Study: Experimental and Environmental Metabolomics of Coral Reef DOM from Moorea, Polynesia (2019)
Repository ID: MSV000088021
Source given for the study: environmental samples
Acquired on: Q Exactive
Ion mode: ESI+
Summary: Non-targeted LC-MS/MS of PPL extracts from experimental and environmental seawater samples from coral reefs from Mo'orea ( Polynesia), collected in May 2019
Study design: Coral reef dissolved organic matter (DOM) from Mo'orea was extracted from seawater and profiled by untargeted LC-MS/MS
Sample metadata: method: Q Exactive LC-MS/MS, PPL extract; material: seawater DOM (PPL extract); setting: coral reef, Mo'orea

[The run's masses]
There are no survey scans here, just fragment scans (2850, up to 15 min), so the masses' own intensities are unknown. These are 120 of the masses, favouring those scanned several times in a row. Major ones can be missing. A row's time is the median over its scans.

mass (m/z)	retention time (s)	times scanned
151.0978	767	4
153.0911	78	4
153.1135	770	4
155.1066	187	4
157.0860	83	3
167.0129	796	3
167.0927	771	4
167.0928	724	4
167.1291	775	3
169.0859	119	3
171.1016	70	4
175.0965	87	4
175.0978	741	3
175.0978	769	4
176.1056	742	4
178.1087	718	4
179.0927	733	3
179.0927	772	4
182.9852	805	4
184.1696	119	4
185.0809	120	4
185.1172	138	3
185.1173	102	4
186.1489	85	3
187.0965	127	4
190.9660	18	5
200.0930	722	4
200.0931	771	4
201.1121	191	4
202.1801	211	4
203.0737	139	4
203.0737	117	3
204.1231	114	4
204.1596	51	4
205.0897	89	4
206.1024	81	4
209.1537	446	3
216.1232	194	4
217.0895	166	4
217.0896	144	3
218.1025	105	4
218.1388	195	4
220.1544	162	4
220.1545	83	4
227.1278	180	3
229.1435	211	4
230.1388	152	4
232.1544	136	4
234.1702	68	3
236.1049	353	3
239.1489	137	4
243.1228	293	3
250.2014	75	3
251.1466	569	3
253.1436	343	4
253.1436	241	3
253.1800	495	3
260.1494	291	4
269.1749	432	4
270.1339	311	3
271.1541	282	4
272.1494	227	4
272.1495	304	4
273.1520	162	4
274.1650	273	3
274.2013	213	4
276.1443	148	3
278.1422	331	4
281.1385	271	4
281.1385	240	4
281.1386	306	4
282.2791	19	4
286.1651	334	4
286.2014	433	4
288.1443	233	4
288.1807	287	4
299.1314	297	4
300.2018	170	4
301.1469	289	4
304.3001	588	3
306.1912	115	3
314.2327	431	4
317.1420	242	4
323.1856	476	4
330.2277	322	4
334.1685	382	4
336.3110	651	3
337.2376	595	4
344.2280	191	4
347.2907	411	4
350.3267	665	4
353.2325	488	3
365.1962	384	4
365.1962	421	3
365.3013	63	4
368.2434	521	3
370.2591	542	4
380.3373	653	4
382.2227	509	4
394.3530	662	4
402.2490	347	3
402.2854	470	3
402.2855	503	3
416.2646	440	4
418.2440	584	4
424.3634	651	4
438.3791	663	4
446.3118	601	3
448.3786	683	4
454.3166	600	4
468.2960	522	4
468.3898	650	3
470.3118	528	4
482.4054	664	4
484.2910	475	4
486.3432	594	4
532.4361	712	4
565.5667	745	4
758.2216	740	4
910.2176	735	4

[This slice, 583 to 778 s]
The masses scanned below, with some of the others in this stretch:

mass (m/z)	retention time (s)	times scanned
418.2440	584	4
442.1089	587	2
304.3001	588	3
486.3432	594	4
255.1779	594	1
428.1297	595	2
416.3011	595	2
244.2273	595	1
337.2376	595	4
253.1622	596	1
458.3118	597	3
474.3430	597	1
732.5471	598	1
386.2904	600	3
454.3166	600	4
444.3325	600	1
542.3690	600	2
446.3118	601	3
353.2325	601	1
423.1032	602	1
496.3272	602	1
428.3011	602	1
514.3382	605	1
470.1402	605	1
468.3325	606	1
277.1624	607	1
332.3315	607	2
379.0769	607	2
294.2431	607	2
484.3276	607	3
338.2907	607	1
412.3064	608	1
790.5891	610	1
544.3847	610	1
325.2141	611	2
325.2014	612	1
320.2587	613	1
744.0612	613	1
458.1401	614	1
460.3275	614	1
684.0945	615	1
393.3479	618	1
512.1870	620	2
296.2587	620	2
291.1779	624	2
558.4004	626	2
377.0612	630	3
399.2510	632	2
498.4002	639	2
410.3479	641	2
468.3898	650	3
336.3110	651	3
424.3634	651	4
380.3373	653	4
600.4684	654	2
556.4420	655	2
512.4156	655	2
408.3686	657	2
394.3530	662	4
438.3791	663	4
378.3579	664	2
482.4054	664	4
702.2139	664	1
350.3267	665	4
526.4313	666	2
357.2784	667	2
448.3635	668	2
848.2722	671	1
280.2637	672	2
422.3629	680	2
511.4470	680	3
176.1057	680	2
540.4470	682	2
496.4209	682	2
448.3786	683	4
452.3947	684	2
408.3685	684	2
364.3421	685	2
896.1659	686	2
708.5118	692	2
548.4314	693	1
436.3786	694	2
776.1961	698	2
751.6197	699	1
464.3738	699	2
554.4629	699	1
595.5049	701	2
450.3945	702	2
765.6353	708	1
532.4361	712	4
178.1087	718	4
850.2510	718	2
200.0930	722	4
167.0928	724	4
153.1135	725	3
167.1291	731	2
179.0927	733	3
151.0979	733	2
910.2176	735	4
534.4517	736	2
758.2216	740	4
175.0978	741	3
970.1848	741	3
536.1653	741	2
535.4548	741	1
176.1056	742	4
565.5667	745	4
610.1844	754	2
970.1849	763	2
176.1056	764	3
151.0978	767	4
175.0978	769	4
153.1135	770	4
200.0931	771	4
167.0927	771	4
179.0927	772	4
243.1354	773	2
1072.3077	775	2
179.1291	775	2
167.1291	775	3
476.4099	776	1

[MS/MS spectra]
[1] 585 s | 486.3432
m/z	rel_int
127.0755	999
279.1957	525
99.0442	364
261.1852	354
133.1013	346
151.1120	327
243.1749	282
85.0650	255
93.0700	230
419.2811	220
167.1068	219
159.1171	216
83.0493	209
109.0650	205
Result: Tentatively COC(=O)CC1CCC(OC)C(C(C)=CC=CC(C)CC2(C)OC2C(C)C(OC)C(C)O)O1 or a related isomer (C26H44O7, [M+NH4]+). Estimated probability 0.50.
Annotated peaks: 279.1957 = C17H27O3+; 261.1852 = C17H25O2+; 243.1749 = C17H23O+; 159.1171 = C12H15+; 151.1120 = C10H15O+; 127.0755 = C7H11O2+; 109.0650 = C7H9O+; 99.0442 = C5H7O2+; 93.0700 = C7H9+; 85.0650 = C5H9O+; 83.0493 = C5H7O+

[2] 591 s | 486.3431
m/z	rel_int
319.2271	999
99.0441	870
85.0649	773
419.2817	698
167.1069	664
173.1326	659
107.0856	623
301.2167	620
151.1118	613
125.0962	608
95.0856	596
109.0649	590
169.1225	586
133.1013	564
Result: C26H48NO7+; most likely C26H44O7 as [M+NH4]+. No structure assigned. Estimated probability 0.88.
Annotated peaks: 173.1326 = C13H17+; 169.1225 = C10H17O2+; 151.1118 = C10H15O+; 109.0649 = C7H9O+; 107.0856 = C8H11+; 99.0441 = C5H7O2+; 95.0856 = C7H11+; 85.0649 = C5H9O+

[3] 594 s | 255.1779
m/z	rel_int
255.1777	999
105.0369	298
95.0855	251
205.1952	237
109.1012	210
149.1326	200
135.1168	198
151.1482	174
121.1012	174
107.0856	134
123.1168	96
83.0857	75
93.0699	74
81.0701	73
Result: Tentative composition C15H27OS+. Estimated probability 0.76.
Annotated peaks: 255.1777 = C15H27OS+ (precursor); 205.1952 = C15H25+ loss of H2OS; 151.1482 = C11H19+ loss of C4H8OS; 149.1326 = C11H17+ loss of C4H10OS; 135.1168 = C10H15+ loss of C5H12OS; 123.1168 = C9H15+ loss of C6H12OS; 109.1012 = C8H13+ loss of C7H14OS; 107.0856 = C8H11+ loss of C7H16OS; 105.0369 = C4H9OS+ loss of C11H18; 95.0855 = C7H11+ loss of C8H16OS; 93.0699 = C7H9+ loss of C8H18OS; 83.0857 = C6H11+ loss of C9H16OS; 81.0701 = C6H9+ loss of C9H18OS

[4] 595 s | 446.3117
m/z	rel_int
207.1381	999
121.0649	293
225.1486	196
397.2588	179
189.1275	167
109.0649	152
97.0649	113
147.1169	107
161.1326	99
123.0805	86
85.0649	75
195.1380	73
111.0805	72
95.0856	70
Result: C23H44NO7+; most likely C23H40O7 as [M+NH4]+. No structure assigned. Estimated probability 0.97.
Annotated peaks: 397.2588 = C22H37O6+; 225.1486 = C13H21O3+; 207.1381 = C13H19O2+; 195.1380 = C12H19O2+; 189.1275 = C13H17O+; 161.1326 = C12H17+; 147.1169 = C11H15+; 121.0649 = C8H9O+; 111.0805 = C7H11O+; 109.0649 = C7H9O+; 97.0649 = C6H9O+; 95.0856 = C7H11+; 85.0649 = C5H9O+

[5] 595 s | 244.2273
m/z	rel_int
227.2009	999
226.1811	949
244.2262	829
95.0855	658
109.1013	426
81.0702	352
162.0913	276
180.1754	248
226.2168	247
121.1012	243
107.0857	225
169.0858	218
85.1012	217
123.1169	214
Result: Tentatively N-lauroylethanolamine, CCCCCCCCCCCC(=O)NCCO or a related isomer (C14H29NO2, [M+H]+). Estimated probability 0.68.
Annotated peaks: 244.2262 = C14H30NO2+ (precursor); 227.2009 = C14H27O2+ loss of NH3; 226.2168 = C14H28NO+ loss of H2O; 180.1754 = C12H22N+; 123.1169 = C9H15+; 109.1013 = C8H13+; 107.0857 = C8H11+; 95.0855 = C7H11+; 85.1012 = C6H13+ loss of C8H17NO2; 81.0702 = C6H9+

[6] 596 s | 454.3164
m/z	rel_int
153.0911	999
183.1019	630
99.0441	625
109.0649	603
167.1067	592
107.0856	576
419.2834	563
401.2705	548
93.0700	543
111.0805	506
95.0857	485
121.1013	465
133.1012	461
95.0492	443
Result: C25H44NO6+; most likely C25H40O6 as [M+NH4]+. No structure assigned. Estimated probability 0.86.
Annotated peaks: 183.1019 = C10H15O3+; 153.0911 = C9H13O2+; 111.0805 = C7H11O+; 109.0649 = C7H9O+; 107.0856 = C8H11+; 99.0441 = C5H7O2+; 95.0857 = C7H11+; 95.0492 = C6H7O+; 93.0700 = C7H9+

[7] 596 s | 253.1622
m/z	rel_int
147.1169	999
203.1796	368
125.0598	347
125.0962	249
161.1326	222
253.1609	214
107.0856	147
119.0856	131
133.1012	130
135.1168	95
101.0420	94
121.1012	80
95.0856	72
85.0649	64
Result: Tentative composition C15H25OS+. Estimated probability 0.75.
Annotated peaks: 253.1609 = C15H25OS+ (precursor); 203.1796 = C15H23+ loss of H2OS; 161.1326 = C12H17+ loss of C3H8OS; 147.1169 = C11H15+ loss of C4H10OS; 135.1168 = C10H15+ loss of C5H10OS; 119.0856 = C9H11+ loss of C6H14OS; 107.0856 = C8H11+ loss of C7H14OS; 101.0420 = C5H9S+ loss of C10H16O; 95.0856 = C7H11+ loss of C8H14OS; 85.0649 = C5H9O+ loss of C10H16S

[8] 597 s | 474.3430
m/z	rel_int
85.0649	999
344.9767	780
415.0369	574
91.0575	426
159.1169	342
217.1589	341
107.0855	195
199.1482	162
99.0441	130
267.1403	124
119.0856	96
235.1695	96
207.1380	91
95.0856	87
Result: Tentative composition C25H48NO7+. Another ion of the same compound would help confirm this. Estimated probability 0.60.
Annotated peaks: 235.1695 = C15H23O2+; 217.1589 = C15H21O+; 207.1380 = C13H19O2+; 199.1482 = C15H19+; 159.1169 = C12H15+; 119.0856 = C9H11+; 107.0855 = C8H11+; 99.0441 = C5H7O2+; 95.0856 = C7H11+; 85.0649 = C5H9O+

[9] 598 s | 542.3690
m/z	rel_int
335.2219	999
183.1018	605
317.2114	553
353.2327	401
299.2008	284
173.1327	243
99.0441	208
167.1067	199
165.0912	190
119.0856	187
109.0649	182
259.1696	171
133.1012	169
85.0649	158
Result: C29H52NO8+; most likely C29H48O8 as [M+NH4]+. No structure assigned. Estimated probability 0.87.
Annotated peaks: 353.2327 = C20H33O5+ loss of C9H19NO3; 335.2219 = C20H31O4+; 259.1696 = C17H23O2+; 183.1018 = C10H15O3+; 173.1327 = C13H17+; 119.0856 = C9H11+; 109.0649 = C7H9O+; 99.0441 = C5H7O2+; 85.0649 = C5H9O+

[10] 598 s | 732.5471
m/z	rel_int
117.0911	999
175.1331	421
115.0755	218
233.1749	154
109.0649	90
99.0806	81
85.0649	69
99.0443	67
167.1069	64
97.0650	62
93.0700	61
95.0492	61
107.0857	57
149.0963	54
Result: [M+NH4]+ of C36H74O13; best candidate, uncertain: PPG (12), CC(O)COC(C)COC(C)COC(C)COC(C)COC(C)COC(C)COC(C)COC(C)COC(C)COC(C)COC(C)CO. Estimated probability 0.63. Class: Organooxygen compounds.
Structure candidates for C36H74O13 [M+NH4]+, most likely first: PPG (12), CC(O)COC(C)COC(C)COC(C)COC(C)COC(C)COC(C)COC(C)COC(C)COC(C)COC(C)COC(C)CO, p=0.63; OCCCOCCCOCCCOCCCOCCCOCCCOCCCOCCCOCCCOCCCOCCCOCCCO, p=0.05; none of these, p=0.32
Annotated peaks: 233.1749 = C12H25O4+; 175.1331 = C9H19O3+; 117.0911 = C6H13O2+; 115.0755 = C6H11O2+; 109.0649 = C7H9O+; 107.0857 = C8H11+; 99.0806 = C6H11O+; 99.0443 = C5H7O2+; 97.0650 = C6H9O+; 95.0492 = C6H7O+; 93.0700 = C7H9+; 85.0649 = C5H9O+

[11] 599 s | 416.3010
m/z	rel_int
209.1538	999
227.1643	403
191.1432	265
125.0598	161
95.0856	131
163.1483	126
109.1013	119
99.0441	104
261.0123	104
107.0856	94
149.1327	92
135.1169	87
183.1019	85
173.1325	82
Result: C22H42NO6+; most likely C22H38O6 as [M+NH4]+. No structure assigned. Estimated probability 0.90.
Annotated peaks: 227.1643 = C13H23O3+ loss of C9H19NO3; 209.1538 = C13H21O2+; 191.1432 = C13H19O+; 183.1019 = C10H15O3+; 173.1325 = C13H17+; 163.1483 = C12H19+; 149.1327 = C11H17+; 135.1169 = C10H15+; 125.0598 = C7H9O2+; 109.1013 = C8H13+; 107.0856 = C8H11+; 99.0441 = C5H7O2+; 95.0856 = C7H11+

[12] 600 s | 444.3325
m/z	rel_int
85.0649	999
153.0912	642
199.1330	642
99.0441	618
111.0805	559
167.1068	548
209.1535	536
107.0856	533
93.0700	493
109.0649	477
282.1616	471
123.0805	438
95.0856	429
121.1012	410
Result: Tentative composition C24H46NO6+. Another ion of the same compound would help confirm this. Estimated probability 0.88.
Annotated peaks: 209.1535 = C13H21O2+; 199.1330 = C11H19O3+; 153.0912 = C9H13O2+; 111.0805 = C7H11O+; 109.0649 = C7H9O+; 107.0856 = C8H11+; 99.0441 = C5H7O2+; 95.0856 = C7H11+; 93.0700 = C7H9+; 85.0649 = C5H9O+

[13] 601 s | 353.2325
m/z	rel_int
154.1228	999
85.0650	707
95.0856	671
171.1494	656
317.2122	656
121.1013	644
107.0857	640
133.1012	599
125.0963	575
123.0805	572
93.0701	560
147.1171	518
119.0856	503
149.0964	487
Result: Composition C20H33O5+; not identified further. Another ion of the same compound would help confirm this. Estimated probability 0.97.
Annotated peaks: 317.2122 = C20H29O3+ loss of 2 H2O; 147.1171 = C11H15+; 119.0856 = C9H11+; 107.0857 = C8H11+; 95.0856 = C7H11+; 93.0701 = C7H9+; 85.0650 = C5H9O+

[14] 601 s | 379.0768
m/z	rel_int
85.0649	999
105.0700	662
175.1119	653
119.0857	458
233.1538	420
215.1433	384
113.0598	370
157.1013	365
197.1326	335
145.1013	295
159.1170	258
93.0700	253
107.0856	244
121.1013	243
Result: Ranked ion formulas (unconfirmed): C16H20BrN4O2+, score 0.63; C19H20ClO4S+, score 0.11. Top candidate: [M+H]+ of C16H19BrN4O2. Assuming C16H20BrN4O2+: assigned product ions: 175.1119 C12H15O+, 159.1170 C12H15+, 157.1013 C12H13+, 119.0857 C9H11+, 113.0598 C6H9O2+, 107.0856 C8H11+, 105.0700 C8H9+, 93.0700 C7H9+, 85.0649 C5H9O+. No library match.

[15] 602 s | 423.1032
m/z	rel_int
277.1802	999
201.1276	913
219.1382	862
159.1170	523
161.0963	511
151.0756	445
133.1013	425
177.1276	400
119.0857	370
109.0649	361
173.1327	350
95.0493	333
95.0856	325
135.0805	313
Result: Fragments with one fitting formula: 173.1327 C13H17+, 159.1170 C12H15+, 151.0756 C9H11O2+, 119.0857 C9H11+, 109.0649 C7H9O+, 95.0856 C7H11+, 95.0493 C6H7O+. No confident formula. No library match.

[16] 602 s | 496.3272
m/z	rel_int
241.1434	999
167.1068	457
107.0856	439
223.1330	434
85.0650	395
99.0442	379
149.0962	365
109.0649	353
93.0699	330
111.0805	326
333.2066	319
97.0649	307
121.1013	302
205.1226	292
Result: Composition C27H46NO7+; not identified further. Estimated probability 0.98.
Annotated peaks: 333.2066 = C20H29O4+ loss of C7H17NO3; 241.1434 = C13H21O4+; 223.1330 = C13H19O3+; 205.1226 = C13H17O2+; 111.0805 = C7H11O+; 109.0649 = C7H9O+; 107.0856 = C8H11+; 99.0442 = C5H7O2+; 97.0649 = C6H9O+; 93.0699 = C7H9+; 85.0650 = C5H9O+

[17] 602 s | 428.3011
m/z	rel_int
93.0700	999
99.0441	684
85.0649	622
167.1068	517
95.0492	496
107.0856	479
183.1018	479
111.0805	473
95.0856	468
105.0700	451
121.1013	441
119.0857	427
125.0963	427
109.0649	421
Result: C23H42NO6+; most likely C23H38O6 as [M+NH4]+. No structure assigned. Estimated probability 0.88.
Annotated peaks: 183.1018 = C10H15O3+; 119.0857 = C9H11+; 111.0805 = C7H11O+; 109.0649 = C7H9O+; 107.0856 = C8H11+; 105.0700 = C8H9+; 99.0441 = C5H7O2+; 95.0856 = C7H11+; 95.0492 = C6H7O+; 93.0700 = C7H9+; 85.0649 = C5H9O+

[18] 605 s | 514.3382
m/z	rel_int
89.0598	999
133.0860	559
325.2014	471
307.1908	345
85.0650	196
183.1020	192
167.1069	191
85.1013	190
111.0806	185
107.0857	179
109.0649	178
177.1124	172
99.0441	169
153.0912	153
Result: C27H48NO8+; most likely C27H44O8 as [M+NH4]+. No structure assigned. Estimated probability 0.93.
Annotated peaks: 325.2014 = C18H29O5+ loss of C9H19NO3; 307.1908 = C18H27O4+; 183.1020 = C10H15O3+; 153.0912 = C9H13O2+; 111.0806 = C7H11O+; 109.0649 = C7H9O+; 107.0857 = C8H11+; 99.0441 = C5H7O2+; 85.1013 = C6H13+; 85.0650 = C5H9O+

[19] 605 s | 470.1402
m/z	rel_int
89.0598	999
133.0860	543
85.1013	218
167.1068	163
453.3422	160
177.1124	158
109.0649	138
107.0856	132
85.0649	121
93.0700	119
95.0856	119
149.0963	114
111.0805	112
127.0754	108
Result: Fragments with one fitting formula: 127.0754 C7H11O2+, 111.0805 C7H11O+, 109.0649 C7H9O+, 107.0856 C8H11+, 95.0856 C7H11+, 93.0700 C7H9+, 89.0598 C4H9O2+, 85.1013 C6H13+, 85.0649 C5H9O+. Possible markers: 89.0598 (polyethylene glycol unit). No confident formula. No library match.

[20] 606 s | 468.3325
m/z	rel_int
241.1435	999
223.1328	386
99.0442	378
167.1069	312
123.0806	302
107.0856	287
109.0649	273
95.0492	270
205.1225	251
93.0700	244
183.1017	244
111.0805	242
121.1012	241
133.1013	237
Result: C26H46NO6+; most likely C26H42O6 as [M+NH4]+. No structure assigned. This scan alone may not settle the call. Estimated probability 0.90.
Annotated peaks: 241.1435 = C13H21O4+; 223.1328 = C13H19O3+; 205.1225 = C13H17O2+; 183.1017 = C10H15O3+; 111.0805 = C7H11O+; 109.0649 = C7H9O+; 107.0856 = C8H11+; 99.0442 = C5H7O2+; 95.0492 = C6H7O+; 93.0700 = C7H9+

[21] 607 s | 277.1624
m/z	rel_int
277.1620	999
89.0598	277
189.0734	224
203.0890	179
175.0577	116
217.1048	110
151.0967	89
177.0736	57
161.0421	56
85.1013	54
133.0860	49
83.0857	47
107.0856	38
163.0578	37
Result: Tentative composition C17H25OS+. This scan alone may not settle the call. Estimated probability 0.90.
Annotated peaks: 277.1620 = C17H25OS+ (precursor); 217.1048 = C14H17S+ loss of C3H8O; 203.0890 = C13H15S+ loss of C4H10O; 189.0734 = C12H13S+ loss of C5H12O; 177.0736 = C11H13S+ loss of C6H12O; 175.0577 = C11H11S+ loss of C6H14O; 163.0578 = C10H11S+ loss of C7H14O; 161.0421 = C10H9S+ loss of C7H16O; 107.0856 = C8H11+ loss of C9H14OS; 85.1013 = C6H13+ loss of C11H12OS; 83.0857 = C6H11+ loss of C11H14OS

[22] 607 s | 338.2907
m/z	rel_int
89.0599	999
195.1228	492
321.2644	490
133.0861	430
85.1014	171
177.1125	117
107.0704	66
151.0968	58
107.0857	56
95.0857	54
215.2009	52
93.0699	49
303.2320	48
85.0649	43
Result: Mass differences fit NH3 to 321.2644. Fragments with one fitting formula: 151.0968 C6H15O4+, 107.0857 C8H11+, 107.0704 C4H11O3+, 95.0857 C7H11+, 89.0599 C4H9O2+, 85.1014 C6H13+. Possible markers: 89.0599 (polyethylene glycol unit). No confident formula. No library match.

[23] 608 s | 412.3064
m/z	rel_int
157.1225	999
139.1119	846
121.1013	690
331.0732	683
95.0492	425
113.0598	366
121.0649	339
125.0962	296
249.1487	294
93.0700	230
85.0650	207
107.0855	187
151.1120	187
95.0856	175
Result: C23H42NO5+; most likely C23H38O5 as [M+NH4]+. No structure assigned. Estimated probability 0.86.
Annotated peaks: 157.1225 = C9H17O2+; 151.1120 = C10H15O+; 139.1119 = C9H15O+; 121.0649 = C8H9O+; 113.0598 = C6H9O2+; 107.0855 = C8H11+; 95.0856 = C7H11+; 95.0492 = C6H7O+; 93.0700 = C7H9+; 85.0650 = C5H9O+

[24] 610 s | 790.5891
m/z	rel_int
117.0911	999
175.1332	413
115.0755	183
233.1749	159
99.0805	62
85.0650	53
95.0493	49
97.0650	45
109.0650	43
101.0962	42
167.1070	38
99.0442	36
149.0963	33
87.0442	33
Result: [M+NH4]+ of C39H80O14, probably CC(O)COC(C)COC(C)COC(C)COC(C)COC(C)COC(C)COC(C)COC(C)COC(C)COC(C)COC(C)COC(C)CO. Estimated probability 0.71. Class: Organooxygen compounds. This scan alone may not settle the call.
Structure candidates for C39H80O14 [M+NH4]+, most likely first: CC(O)COC(C)COC(C)COC(C)COC(C)COC(C)COC(C)COC(C)COC(C)COC(C)COC(C)COC(C)COC(C)CO, p=0.71; none of these, p=0.29
Annotated peaks: 233.1749 = C12H25O4+; 175.1332 = C9H19O3+; 117.0911 = C6H13O2+; 115.0755 = C6H11O2+; 109.0650 = C7H9O+; 101.0962 = C6H13O+; 99.0805 = C6H11O+; 97.0650 = C6H9O+; 95.0493 = C6H7O+; 85.0650 = C5H9O+

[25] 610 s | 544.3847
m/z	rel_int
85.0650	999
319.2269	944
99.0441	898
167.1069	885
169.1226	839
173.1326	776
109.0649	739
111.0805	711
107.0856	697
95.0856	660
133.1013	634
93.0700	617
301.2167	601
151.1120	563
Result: Tentative composition C29H54NO8+. Estimated probability 0.53.
Annotated peaks: 173.1326 = C13H17+; 169.1226 = C10H17O2+; 151.1120 = C10H15O+; 111.0805 = C7H11O+; 109.0649 = C7H9O+; 107.0856 = C8H11+; 99.0441 = C5H7O2+; 95.0856 = C7H11+; 93.0700 = C7H9+; 85.0650 = C5H9O+

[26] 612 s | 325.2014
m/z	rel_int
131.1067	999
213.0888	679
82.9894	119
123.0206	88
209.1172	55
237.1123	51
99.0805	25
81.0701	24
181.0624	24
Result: C18H29O5+; most likely C18H28O5 as [M+H]+. No structure assigned. This scan alone may not settle the call. Estimated probability 0.84.
Annotated peaks: 237.1123 = C13H17O4+ loss of C5H12O; 209.1172 = C12H17O3+ loss of C6H12O2; 131.1067 = C7H15O2+ loss of C11H14O3

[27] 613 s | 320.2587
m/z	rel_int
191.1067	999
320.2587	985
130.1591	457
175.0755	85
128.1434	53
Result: Tentative composition C20H34NO2+. This scan alone may not settle the call. Estimated probability 0.70.
Annotated peaks: 320.2587 = C20H34NO2+ (precursor); 191.1067 = C12H15O2+ loss of C8H19N; 175.0755 = C11H11O2+; 130.1591 = C8H20N+ loss of C12H14O2; 128.1434 = C8H18N+ loss of C12H16O2

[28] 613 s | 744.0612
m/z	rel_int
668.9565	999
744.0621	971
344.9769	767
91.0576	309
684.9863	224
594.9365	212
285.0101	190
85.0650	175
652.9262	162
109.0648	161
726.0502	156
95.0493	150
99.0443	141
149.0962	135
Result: Mass differences fit H2O to 726.0502. Fragments with one fitting formula: 109.0648 C7H9O+, 99.0443 C5H7O2+, 95.0493 C6H7O+, 85.0650 C5H9O+. No confident formula. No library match.

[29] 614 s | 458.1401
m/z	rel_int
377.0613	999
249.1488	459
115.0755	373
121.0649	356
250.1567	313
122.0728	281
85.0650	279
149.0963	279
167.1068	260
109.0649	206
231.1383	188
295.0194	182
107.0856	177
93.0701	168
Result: Fragments with one fitting formula: 121.0649 C8H9O+, 115.0755 C6H11O2+, 109.0649 C7H9O+, 107.0856 C8H11+, 93.0701 C7H9+, 85.0650 C5H9O+. Ranked ion formulas (unconfirmed): C18H24N3O11+, score 0.18; C27H21FNO5+, score 0.17. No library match.

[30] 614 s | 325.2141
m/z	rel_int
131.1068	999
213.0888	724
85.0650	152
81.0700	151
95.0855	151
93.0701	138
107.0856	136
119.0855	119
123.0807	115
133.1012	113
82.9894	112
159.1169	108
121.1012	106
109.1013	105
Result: Fragments with one fitting formula: 159.1169 C12H15+, 131.1068 C7H15O2+, 119.0855 C9H11+, 109.1013 C8H13+, 107.0856 C8H11+, 95.0855 C7H11+, 93.0701 C7H9+, 85.0650 C5H9O+, 81.0700 C6H9+. Ranked ion formulas (unconfirmed): C15H34O5P+, score 0.13. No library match.

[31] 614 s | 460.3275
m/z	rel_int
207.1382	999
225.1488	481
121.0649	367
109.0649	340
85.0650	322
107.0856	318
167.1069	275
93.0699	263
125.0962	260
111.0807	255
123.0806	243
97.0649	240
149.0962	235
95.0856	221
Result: C24H46NO7+; most likely C24H42O7 as [M+NH4]+. No structure assigned. Estimated probability 0.85.
Annotated peaks: 225.1488 = C13H21O3+; 207.1382 = C13H19O2+; 121.0649 = C8H9O+; 111.0807 = C7H11O+; 109.0649 = C7H9O+; 107.0856 = C8H11+; 97.0649 = C6H9O+; 95.0856 = C7H11+; 93.0699 = C7H9+; 85.0650 = C5H9O+

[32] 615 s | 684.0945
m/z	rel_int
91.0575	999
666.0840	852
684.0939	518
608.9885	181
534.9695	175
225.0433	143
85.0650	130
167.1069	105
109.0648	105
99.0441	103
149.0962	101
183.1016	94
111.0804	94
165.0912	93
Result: Mass differences fit H2O to 666.0840. Fragments with one fitting formula: 111.0804 C7H11O+, 109.0648 C7H9O+, 99.0441 C5H7O2+, 85.0650 C5H9O+. No confident formula. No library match.

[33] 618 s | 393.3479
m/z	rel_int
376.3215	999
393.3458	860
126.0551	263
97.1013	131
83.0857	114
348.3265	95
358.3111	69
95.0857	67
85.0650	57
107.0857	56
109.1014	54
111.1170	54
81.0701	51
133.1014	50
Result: Composition C24H45N2O2+; not identified further. Estimated probability 1.00.
Annotated peaks: 393.3458 = C24H45N2O2+ (precursor); 376.3215 = C24H42NO2+ loss of NH3; 358.3111 = C24H40NO+ loss of H2O + NH3; 348.3265 = C23H42NO+ loss of CH3NO; 126.0551 = C6H8NO2+; 111.1170 = C8H15+; 109.1014 = C8H13+; 107.0857 = C8H11+; 97.1013 = C7H13+; 95.0857 = C7H11+; 85.0650 = C5H9O+; 83.0857 = C6H11+; 81.0701 = C6H9+

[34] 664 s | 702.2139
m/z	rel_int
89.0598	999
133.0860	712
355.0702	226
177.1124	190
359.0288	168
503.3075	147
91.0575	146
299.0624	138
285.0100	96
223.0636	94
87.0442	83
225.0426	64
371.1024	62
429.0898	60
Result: Reads as siloxane background ion. This scan alone may not settle the call. Estimated probability 0.93.

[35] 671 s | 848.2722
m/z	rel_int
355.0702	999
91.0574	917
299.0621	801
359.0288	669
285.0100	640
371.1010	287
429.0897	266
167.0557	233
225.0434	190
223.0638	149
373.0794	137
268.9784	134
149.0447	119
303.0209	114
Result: Reads as siloxane background ion. Estimated probability 0.95.

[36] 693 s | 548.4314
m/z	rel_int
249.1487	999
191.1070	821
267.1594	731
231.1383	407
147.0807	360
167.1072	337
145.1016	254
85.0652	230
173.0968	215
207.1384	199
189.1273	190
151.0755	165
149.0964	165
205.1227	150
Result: Tentative composition C33H58NO5+. Estimated probability 0.85.
Annotated peaks: 267.1594 = C15H23O4+; 249.1487 = C15H21O3+; 231.1383 = C15H19O2+; 207.1384 = C13H19O2+; 205.1227 = C13H17O2+; 191.1070 = C12H15O2+; 189.1273 = C13H17O+; 173.0968 = C12H13O+; 151.0755 = C9H11O2+; 147.0807 = C10H11O+; 85.0652 = C5H9O+

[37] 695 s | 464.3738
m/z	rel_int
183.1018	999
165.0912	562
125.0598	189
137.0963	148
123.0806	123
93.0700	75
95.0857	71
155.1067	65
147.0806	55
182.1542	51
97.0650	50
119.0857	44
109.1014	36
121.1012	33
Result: Composition C28H50NO4+; not identified further. Estimated probability 0.91.
Annotated peaks: 183.1018 = C10H15O3+; 182.1542 = C11H20NO+; 155.1067 = C9H15O2+; 147.0806 = C10H11O+; 137.0963 = C9H13O+; 125.0598 = C7H9O2+; 119.0857 = C9H11+; 97.0650 = C6H9O+; 95.0857 = C7H11+; 93.0700 = C7H9+

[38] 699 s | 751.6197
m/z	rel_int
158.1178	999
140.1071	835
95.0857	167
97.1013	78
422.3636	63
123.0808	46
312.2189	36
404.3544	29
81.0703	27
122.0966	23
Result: Tentative composition C44H83N2O7+. Estimated probability 0.51.
Annotated peaks: 422.3636 = C26H48NO3+; 158.1178 = C8H16NO2+; 140.1071 = C8H14NO+; 97.1013 = C7H13+; 95.0857 = C7H11+

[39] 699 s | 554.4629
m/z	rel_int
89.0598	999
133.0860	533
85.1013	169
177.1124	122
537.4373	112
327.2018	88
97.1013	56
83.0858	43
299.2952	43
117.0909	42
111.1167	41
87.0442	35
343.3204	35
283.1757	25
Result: Level 3: related to the [M+NH4]+ ion of Polidocanol, CCCCCCCCCCCCOCCOCCOCCOCCOCCOCCOCCOCCOCCO, with -CH2O2 (-46.0055 Da). Formula C29H60O8, [M+NH4]+. Treat the relationship as a lead only.
Annotated peaks: 537.4373 = C29H61O8+ loss of NH3; 327.2018 = C14H31O8+; 283.1757 = C12H27O7+; 117.0909 = C6H13O2+; 111.1167 = C8H15+; 97.1013 = C7H13+; 87.0442 = C4H7O2+; 85.1013 = C6H13+; 83.0858 = C6H11+

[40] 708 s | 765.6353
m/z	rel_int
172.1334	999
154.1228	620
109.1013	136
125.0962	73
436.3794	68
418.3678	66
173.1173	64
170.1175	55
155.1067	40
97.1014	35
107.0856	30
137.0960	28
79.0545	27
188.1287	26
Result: Fragments with one fitting formula: 173.1173 C9H17O3+, 172.1334 C9H18NO2+, 170.1175 C9H16NO2+, 154.1228 C9H16NO+, 109.1013 C8H13+. No confident formula. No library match.

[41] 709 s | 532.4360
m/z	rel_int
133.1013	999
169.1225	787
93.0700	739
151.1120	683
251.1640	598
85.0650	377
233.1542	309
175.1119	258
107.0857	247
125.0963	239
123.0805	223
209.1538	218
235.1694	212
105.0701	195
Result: Composition C33H58NO4+; not identified further. Estimated probability 0.97.
Annotated peaks: 251.1640 = C15H23O3+; 235.1694 = C15H23O2+; 233.1542 = C15H21O2+; 209.1538 = C13H21O2+; 175.1119 = C12H15O+; 169.1225 = C10H17O2+; 151.1120 = C10H15O+; 107.0857 = C8H11+; 105.0701 = C8H9+; 93.0700 = C7H9+; 85.0650 = C5H9O+

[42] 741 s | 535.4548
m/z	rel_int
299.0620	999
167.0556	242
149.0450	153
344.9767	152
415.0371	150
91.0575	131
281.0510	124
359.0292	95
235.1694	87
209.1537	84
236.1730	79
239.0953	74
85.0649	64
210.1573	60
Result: Fragments with one fitting formula: 149.0450 C5H9O5+, 85.0649 C5H9O+. No confident formula. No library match.

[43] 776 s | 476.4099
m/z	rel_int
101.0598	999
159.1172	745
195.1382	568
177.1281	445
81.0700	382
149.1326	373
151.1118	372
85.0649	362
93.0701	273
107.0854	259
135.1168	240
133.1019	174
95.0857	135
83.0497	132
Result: Tentative composition C30H54NO3+. Estimated probability 0.88.
Annotated peaks: 195.1382 = C12H19O2+; 177.1281 = C12H17O+; 159.1172 = C12H15+; 151.1118 = C10H15O+; 149.1326 = C11H17+; 135.1168 = C10H15+; 107.0854 = C8H11+; 101.0598 = C5H9O2+; 95.0857 = C7H11+; 93.0701 = C7H9+; 85.0649 = C5H9O+; 83.0497 = C5H7O+; 81.0700 = C6H9+

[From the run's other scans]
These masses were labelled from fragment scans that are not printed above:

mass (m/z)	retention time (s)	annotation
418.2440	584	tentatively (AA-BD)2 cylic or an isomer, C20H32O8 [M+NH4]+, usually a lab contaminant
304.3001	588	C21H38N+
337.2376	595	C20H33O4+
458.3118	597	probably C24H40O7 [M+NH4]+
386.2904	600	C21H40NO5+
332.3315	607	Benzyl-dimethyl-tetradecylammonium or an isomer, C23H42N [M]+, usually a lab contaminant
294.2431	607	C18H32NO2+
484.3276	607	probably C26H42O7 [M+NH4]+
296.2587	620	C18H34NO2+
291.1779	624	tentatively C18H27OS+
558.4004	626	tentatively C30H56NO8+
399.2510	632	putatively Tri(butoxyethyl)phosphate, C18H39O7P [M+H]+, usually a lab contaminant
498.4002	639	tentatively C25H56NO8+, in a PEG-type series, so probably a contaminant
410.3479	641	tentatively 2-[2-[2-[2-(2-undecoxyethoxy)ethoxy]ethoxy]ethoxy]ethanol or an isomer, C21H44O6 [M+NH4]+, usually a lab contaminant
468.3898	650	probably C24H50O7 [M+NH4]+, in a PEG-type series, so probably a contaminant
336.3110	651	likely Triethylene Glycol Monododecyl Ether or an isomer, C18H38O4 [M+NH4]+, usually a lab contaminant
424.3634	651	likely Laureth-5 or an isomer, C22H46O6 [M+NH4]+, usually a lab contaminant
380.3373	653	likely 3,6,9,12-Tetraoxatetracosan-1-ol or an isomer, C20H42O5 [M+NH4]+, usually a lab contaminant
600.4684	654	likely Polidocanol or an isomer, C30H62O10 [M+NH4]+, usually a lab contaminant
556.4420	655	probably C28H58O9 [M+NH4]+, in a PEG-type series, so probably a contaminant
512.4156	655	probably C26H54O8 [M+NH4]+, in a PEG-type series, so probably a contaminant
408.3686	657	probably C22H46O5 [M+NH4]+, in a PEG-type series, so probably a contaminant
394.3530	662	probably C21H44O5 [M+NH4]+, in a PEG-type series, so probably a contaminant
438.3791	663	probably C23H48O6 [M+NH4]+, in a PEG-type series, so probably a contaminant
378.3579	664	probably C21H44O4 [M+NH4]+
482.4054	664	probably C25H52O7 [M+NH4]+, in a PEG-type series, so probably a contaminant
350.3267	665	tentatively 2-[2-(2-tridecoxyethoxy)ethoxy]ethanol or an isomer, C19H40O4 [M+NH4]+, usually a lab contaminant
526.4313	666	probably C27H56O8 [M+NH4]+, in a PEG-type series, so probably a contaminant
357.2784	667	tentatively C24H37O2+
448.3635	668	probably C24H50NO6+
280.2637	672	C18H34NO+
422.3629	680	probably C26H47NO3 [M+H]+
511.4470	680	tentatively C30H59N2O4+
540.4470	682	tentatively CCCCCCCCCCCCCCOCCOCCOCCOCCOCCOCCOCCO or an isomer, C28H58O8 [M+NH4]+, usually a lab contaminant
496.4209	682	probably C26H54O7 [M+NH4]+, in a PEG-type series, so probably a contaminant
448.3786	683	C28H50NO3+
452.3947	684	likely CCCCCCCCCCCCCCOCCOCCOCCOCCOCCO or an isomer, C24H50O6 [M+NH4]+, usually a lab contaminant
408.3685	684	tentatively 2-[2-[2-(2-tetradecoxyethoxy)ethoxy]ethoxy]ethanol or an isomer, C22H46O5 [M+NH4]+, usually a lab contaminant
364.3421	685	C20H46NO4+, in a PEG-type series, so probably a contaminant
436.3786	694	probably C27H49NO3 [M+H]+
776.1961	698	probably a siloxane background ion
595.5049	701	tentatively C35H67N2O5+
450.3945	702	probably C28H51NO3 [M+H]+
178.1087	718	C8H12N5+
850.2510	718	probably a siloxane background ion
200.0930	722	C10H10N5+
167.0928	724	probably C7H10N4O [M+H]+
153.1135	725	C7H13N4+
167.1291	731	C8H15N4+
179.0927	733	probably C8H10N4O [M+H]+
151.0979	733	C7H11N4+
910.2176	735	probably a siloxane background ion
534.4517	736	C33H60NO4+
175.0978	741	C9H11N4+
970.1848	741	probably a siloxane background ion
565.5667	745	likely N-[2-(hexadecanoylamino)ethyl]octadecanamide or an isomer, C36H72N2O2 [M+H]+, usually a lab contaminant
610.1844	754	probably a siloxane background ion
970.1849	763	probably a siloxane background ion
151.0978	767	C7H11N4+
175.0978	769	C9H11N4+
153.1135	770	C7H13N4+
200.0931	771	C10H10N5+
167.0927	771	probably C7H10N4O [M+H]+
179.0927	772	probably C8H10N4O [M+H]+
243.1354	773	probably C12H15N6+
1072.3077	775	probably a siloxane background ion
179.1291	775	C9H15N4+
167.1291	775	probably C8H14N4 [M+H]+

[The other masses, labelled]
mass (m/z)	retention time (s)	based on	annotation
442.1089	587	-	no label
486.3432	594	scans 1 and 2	tentatively COC(=O)CC1CCC(OC)C(C(C)=CC=CC(C)CC2(C)OC2C(C)C(OC)C(C)O)O1 or an isomer, C26H44O7 [M+NH4]+
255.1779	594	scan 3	tentatively C15H27OS+
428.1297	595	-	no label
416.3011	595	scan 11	probably C22H38O6 [M+NH4]+
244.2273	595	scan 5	tentatively N-lauroylethanolamine or an isomer, C14H29NO2 [M+H]+
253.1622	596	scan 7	tentatively C15H25OS+
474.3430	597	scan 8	tentatively C25H48NO7+
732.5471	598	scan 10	tentatively PPG (12), C36H74O13 [M+NH4]+, usually a lab contaminant
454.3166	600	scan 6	probably C25H40O6 [M+NH4]+
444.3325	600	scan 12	tentatively C24H46NO6+
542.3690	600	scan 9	probably C29H48O8 [M+NH4]+
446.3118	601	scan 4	probably C23H40O7 [M+NH4]+
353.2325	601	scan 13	probably C20H33O5+
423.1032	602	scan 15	no label
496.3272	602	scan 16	C27H46NO7+
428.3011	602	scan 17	probably C23H38O6 [M+NH4]+
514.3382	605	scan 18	probably C27H44O8 [M+NH4]+
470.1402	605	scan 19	no label
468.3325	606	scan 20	probably C26H42O6 [M+NH4]+
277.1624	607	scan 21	tentatively C17H25OS+
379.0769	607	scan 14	no label
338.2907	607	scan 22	no label
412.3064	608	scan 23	probably C23H38O5 [M+NH4]+
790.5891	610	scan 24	likely CC(O)COC(C)COC(C)COC(C)COC(C)COC(C)COC(C)COC(C)COC(C)COC(C)COC(C)COC(C)COC(C)CO, C39H80O14 [M+NH4]+, usually a lab contaminant
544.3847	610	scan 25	tentatively C29H54NO8+
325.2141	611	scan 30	no label
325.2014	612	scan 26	probably C18H28O5 [M+H]+
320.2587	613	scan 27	tentatively C20H34NO2+
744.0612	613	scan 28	no label
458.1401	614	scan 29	no label
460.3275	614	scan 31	probably C24H42O7 [M+NH4]+
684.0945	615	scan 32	no label
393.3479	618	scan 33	C24H45N2O2+
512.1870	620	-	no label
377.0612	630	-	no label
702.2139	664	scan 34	probably a siloxane background ion
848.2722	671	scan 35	probably a siloxane background ion
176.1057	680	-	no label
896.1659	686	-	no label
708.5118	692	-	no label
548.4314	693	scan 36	tentatively C33H58NO5+
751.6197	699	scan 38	tentatively C44H83N2O7+
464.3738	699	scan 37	C28H50NO4+
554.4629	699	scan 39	probably C29H60O8 [M+NH4]+, in a PEG-type series, so probably a contaminant
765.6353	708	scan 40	no label
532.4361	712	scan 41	C33H58NO4+
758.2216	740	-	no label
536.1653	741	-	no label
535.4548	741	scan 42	no label
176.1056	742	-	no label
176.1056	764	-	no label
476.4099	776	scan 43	tentatively C30H54NO3+